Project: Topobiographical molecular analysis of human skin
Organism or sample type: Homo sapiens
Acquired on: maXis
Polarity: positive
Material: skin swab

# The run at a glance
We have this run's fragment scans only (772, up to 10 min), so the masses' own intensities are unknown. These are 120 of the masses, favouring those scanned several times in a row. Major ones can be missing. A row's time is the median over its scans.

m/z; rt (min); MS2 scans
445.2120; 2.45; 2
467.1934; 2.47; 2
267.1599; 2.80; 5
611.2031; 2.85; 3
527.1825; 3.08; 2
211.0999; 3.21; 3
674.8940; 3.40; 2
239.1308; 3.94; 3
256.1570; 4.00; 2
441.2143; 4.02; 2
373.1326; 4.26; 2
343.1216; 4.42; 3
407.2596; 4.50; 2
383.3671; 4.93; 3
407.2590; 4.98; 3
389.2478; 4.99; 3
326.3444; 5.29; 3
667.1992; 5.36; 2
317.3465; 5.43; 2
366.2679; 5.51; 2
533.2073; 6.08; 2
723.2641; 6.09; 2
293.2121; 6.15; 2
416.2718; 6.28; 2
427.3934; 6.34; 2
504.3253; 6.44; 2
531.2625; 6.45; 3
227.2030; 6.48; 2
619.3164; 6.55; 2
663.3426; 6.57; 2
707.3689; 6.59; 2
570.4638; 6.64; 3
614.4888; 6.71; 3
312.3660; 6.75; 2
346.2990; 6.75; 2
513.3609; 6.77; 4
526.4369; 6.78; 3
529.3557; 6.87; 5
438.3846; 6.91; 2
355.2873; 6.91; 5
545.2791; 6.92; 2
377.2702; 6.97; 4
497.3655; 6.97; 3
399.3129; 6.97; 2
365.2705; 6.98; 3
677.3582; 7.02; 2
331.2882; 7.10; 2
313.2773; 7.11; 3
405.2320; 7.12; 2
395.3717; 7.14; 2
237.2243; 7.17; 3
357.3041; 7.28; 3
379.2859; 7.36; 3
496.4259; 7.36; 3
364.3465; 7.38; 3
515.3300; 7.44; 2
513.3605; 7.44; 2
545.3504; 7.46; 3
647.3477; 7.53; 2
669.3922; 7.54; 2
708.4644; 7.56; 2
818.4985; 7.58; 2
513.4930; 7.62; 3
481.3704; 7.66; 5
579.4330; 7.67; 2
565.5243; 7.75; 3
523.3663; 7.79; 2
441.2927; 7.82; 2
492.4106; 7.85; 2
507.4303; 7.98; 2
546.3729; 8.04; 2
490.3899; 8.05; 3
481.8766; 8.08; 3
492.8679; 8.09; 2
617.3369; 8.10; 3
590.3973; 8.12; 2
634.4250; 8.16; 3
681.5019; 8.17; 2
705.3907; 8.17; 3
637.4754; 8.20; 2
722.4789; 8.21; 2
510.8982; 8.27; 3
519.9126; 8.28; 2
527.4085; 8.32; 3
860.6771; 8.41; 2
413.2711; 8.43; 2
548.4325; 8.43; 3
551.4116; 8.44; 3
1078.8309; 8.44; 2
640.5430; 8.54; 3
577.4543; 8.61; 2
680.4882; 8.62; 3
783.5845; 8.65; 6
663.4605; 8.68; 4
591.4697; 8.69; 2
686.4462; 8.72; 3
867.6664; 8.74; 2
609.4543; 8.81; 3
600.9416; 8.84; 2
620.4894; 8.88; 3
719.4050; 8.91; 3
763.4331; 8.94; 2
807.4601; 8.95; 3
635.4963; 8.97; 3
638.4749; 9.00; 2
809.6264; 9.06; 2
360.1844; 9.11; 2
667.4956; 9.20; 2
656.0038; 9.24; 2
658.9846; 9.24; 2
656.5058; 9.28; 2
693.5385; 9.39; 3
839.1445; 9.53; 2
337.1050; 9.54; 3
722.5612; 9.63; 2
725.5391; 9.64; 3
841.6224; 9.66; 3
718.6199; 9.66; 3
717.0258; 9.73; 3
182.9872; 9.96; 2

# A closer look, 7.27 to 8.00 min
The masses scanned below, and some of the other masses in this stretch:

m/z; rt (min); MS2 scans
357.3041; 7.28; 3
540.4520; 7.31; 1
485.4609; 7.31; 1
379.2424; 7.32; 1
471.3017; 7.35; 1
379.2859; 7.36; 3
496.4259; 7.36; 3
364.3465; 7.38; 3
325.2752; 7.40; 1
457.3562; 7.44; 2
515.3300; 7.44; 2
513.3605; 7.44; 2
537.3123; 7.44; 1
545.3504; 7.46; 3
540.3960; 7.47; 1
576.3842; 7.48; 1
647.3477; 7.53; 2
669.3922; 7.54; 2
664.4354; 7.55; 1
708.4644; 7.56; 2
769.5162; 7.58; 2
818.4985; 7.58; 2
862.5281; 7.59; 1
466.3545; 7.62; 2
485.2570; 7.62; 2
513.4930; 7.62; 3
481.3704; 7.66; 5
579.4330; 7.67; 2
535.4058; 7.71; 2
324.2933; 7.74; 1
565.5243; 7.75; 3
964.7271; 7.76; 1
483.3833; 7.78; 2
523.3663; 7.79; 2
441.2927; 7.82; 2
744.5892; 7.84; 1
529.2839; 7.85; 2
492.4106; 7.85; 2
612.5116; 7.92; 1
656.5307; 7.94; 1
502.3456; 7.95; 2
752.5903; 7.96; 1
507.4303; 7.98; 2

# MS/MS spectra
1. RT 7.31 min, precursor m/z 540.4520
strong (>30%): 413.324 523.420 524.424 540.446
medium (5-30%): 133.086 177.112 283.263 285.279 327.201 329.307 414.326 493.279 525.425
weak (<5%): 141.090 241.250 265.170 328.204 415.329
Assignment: Ion formula probably C28H62NO8+. A better scan would help confirm this. Confidence 0.68.
Peak assignments: m/z 141.090 C8H13O2+ | m/z 241.250 C16H33O+ | m/z 283.263 C18H35O2+ | m/z 285.279 C18H37O2+ | m/z 327.201 C14H31O8+ | m/z 523.420 C28H59O8+
Ranked candidates for C28H58O8 [M+NH4]+: CCCCCCCCCCCCCCOCCOCCOCCOCCOCCOCCOCCO, p=0.32 | none of these, p=0.68

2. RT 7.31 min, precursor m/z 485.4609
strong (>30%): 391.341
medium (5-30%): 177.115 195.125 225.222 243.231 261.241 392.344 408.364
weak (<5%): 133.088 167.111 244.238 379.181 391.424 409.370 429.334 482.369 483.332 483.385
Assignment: Ion formula probably C30H61O4+. A better scan would help confirm this. Much of the strong signal is not assigned to this ion.

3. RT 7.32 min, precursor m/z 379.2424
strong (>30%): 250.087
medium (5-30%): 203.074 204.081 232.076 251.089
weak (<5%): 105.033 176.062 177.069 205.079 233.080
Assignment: [M+NH4]+ of C24H27NO2, probably Octocrylene, CCCCC(CC)COC(=O)C(C#N)=C(c1ccccc1)c1ccccc1. Confidence 0.78. Class: Benzene and substituted derivatives.
Peak assignments: m/z 204.081 C15H10N+ (piece *C(C#N)=C(c1ccccc1)c1ccccc1) | m/z 250.087 C16H12NO2+ (piece *OC(=O)C(C#N)=C(c1ccccc1)c1ccccc1)
Ranked candidates for C24H27NO2 [M+NH4]+: Octocrylene, CCCCC(CC)COC(=O)C(C#N)=C(c1ccccc1)c1ccccc1, p=0.78 | octan-2-yl 2-cyano-3,3-diphenylprop-2-enoate, CCCCCCC(C)OC(=O)C(C#N)=C(c1ccccc1)c1ccccc1, p=0.04 | none of these, p=0.18

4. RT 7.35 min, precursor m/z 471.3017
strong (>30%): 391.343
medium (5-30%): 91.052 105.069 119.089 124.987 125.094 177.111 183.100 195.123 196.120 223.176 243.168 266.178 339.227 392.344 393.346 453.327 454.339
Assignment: [M+H]+ of C22H46O8S; a weak lead is CCCCCCCCCCCCCCOCCOCCOCCOCCOS(=O)(=O)O or something close to it. Confidence 0.56. Class: Organic sulfuric acids and derivatives. A better scan would help confirm this.
Peak assignments: m/z 91.052 C7H7+ | m/z 105.069 C8H9+ | m/z 119.089 C6H15S+ | m/z 125.094 C8H13O+ | m/z 177.111 C8H17O4+ | m/z 183.100 C10H15O3+ | m/z 195.123 C8H19O5+ | m/z 391.343 C22H47O5+

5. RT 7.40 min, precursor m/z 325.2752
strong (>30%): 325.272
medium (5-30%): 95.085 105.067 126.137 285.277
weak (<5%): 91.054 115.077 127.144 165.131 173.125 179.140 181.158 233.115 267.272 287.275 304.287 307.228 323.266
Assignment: Ion formula probably C20H37O3+. A better scan would help confirm this.

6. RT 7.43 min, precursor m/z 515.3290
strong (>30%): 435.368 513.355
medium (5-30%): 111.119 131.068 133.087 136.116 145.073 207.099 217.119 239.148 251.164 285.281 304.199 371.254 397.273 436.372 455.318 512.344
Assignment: C24H51O9S+; most likely C24H50O9S as [M+H]+. No structure assigned. A better scan would help confirm this. Confidence 0.77.
Peak assignments: m/z 131.068 C6H11O3+ | m/z 133.087 C6H13O3+ | m/z 207.099 C12H15O3+ | m/z 217.119 C14H17O2+ | m/z 239.148 C10H23O6+ | m/z 435.368 C24H51O6+ | m/z 455.318 C22H47O9+
Ranked candidates for C24H50O9S [M+H]+: CCCCCCCCCCCCCCOCCOCCOCCOCCOCCOS(=O)(=O)O, p=0.43 | none of these, p=0.57

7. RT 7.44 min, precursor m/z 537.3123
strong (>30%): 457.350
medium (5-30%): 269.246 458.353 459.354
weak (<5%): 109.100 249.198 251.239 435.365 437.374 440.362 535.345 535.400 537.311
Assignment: Elutes with scan 6, and together they fit one molecule, C24H50O9S, as [M+H]+ there and [M+Na]+ here. The ion is then C24H50NaO9S+.
Peak assignments: m/z 269.246 C17H33O2+ | m/z 457.350 C24H50NaO6+

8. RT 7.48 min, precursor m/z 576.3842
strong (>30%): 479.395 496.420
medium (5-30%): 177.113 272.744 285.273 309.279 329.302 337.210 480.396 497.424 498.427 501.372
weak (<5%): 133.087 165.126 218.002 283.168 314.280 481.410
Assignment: Ion formula probably C26H58NO10S+.

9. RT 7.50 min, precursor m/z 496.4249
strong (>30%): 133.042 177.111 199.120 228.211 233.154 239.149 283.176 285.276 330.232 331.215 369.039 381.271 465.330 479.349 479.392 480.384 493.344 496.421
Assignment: Ion formula probably C26H58NO7+. A better scan would help confirm this.

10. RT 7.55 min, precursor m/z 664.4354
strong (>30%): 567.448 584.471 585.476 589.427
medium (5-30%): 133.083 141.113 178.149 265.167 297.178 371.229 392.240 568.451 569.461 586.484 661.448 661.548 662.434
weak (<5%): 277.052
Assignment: Ion formula probably C30H66NO12S+.

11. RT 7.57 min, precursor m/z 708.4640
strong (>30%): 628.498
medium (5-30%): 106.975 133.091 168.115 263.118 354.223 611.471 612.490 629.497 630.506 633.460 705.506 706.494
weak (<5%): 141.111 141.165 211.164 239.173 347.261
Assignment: Ion formula probably C34H71KNO11+. This ion alone may not settle the call.

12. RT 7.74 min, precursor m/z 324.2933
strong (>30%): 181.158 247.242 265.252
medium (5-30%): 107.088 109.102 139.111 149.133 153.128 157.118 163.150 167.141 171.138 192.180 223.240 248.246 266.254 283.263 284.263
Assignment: Ion formula probably C20H38NO2+. Confidence 0.64.
Peak assignments: m/z 109.102 C8H13+ | m/z 139.111 C9H15O+ | m/z 149.133 C11H17+ | m/z 153.128 C10H17O+ | m/z 167.141 C11H19O+ | m/z 171.138 C10H19O2+ | m/z 181.158 C12H21O+ | m/z 223.240 C16H31+ | m/z 247.242 C18H31+ | m/z 265.252 C18H33O+ | m/z 283.263 C18H35O2+

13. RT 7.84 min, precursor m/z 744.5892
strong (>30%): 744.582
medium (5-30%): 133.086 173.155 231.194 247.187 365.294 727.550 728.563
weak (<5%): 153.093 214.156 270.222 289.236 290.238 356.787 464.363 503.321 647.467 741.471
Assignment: Ion formula probably C38H82NO12+. A better scan would help confirm this. Confidence 0.79.
Peak assignments: m/z 133.086 C6H13O3+ | m/z 214.156 C15H20N+ | m/z 231.194 C13H27O3+ | m/z 247.187 C13H27O4+ | m/z 270.222 C19H28N+ | m/z 289.236 C16H33O4+ | m/z 727.550 C38H79O12+ | m/z 744.582 precursor

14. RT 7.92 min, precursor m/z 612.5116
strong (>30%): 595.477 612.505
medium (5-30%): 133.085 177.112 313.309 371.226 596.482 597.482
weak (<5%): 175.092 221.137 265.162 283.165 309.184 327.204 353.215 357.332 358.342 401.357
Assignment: [M+NH4]+ of C32H66O9; a weak lead is CCCCCCCCCCCCCCCCOCCOCCOCCOCCOCCOCCOCCOCCO or something close to it. Confidence 0.55. Class: Organooxygen compounds.
Peak assignments: m/z 265.162 C12H25O6+ | m/z 313.309 C20H41O2+ | m/z 371.226 C16H35O9+ | m/z 595.477 C32H67O9+ | m/z 612.505 precursor

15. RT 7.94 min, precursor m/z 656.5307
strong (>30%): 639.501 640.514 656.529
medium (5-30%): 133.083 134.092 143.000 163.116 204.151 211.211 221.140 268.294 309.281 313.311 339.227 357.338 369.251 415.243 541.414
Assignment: Ion formula probably C34H74NO10+. A better scan would help confirm this.

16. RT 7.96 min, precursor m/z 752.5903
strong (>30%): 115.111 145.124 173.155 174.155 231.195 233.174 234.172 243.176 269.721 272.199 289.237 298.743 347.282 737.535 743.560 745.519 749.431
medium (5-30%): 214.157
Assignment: Ion formula probably C40H82NO11+. This ion alone may not settle the call. Confidence 0.57.
Peak assignments: m/z 115.111 C7H15O+ | m/z 173.155 C10H21O2+ | m/z 214.157 C15H20N+ | m/z 231.195 C13H27O3+ | m/z 233.174 C12H25O4+ | m/z 243.176 C17H23O+ | m/z 272.199 C18H26NO+ | m/z 289.237 C16H33O4+

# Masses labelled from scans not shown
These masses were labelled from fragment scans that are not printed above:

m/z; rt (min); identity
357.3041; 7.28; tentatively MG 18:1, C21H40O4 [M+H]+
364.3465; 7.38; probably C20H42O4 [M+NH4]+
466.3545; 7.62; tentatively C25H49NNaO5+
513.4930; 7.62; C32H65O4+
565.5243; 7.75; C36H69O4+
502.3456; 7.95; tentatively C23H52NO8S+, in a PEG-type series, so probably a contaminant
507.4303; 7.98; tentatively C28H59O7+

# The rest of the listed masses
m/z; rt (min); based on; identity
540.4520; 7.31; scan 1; tentatively C28H62NO8+
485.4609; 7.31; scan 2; tentatively C30H61O4+ (the spectrum may be mixed)
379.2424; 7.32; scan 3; likely Octocrylene, C24H27NO2 [M+NH4]+, usually a lab contaminant
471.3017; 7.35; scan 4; tentatively CCCCCCCCCCCCCCOCCOCCOCCOCCOS(=O)(=O)O or an isomer, C22H46O8S [M+H]+, usually a lab contaminant
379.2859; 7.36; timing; probably [M+Na]+ of the molecule that gives 357.3041 (tentatively MG 18:1)
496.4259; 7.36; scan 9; tentatively C26H58NO7+
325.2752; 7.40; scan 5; tentatively C20H37O3+
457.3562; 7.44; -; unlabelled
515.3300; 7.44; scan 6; probably C24H50O9S [M+H]+
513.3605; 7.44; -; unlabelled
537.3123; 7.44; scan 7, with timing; probably [M+Na]+ of the molecule that gives 515.3300 (C24H50O9S)
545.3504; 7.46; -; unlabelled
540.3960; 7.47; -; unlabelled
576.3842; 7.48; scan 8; tentatively C26H58NO10S+
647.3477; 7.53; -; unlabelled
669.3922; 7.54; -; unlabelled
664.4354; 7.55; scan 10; tentatively C30H66NO12S+
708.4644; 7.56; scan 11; tentatively C34H71KNO11+
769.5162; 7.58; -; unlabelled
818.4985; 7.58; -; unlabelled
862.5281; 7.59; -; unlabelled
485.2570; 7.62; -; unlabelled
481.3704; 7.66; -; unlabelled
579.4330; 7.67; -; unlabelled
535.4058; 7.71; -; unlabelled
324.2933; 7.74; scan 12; tentatively C20H38NO2+
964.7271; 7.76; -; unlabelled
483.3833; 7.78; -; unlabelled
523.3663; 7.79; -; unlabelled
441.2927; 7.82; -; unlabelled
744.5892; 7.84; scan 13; tentatively C38H82NO12+
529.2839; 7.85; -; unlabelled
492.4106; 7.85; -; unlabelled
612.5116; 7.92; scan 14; tentatively CCCCCCCCCCCCCCCCOCCOCCOCCOCCOCCOCCOCCOCCO or an isomer, C32H66O9 [M+NH4]+, usually a lab contaminant
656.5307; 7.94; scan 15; tentatively C34H74NO10+
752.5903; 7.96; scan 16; tentatively C40H82NO11+

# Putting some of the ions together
- At 7.28 min, 2 masses probably come from one molecule, tentatively MG 18:1 (C21H40O4): 357.3041 [M+H]+ and 379.2859 [M+Na]+.
- At 7.44 min, 2 masses probably come from one molecule, C24H50O9S: 515.3300 [M+H]+ and 537.3123 [M+Na]+.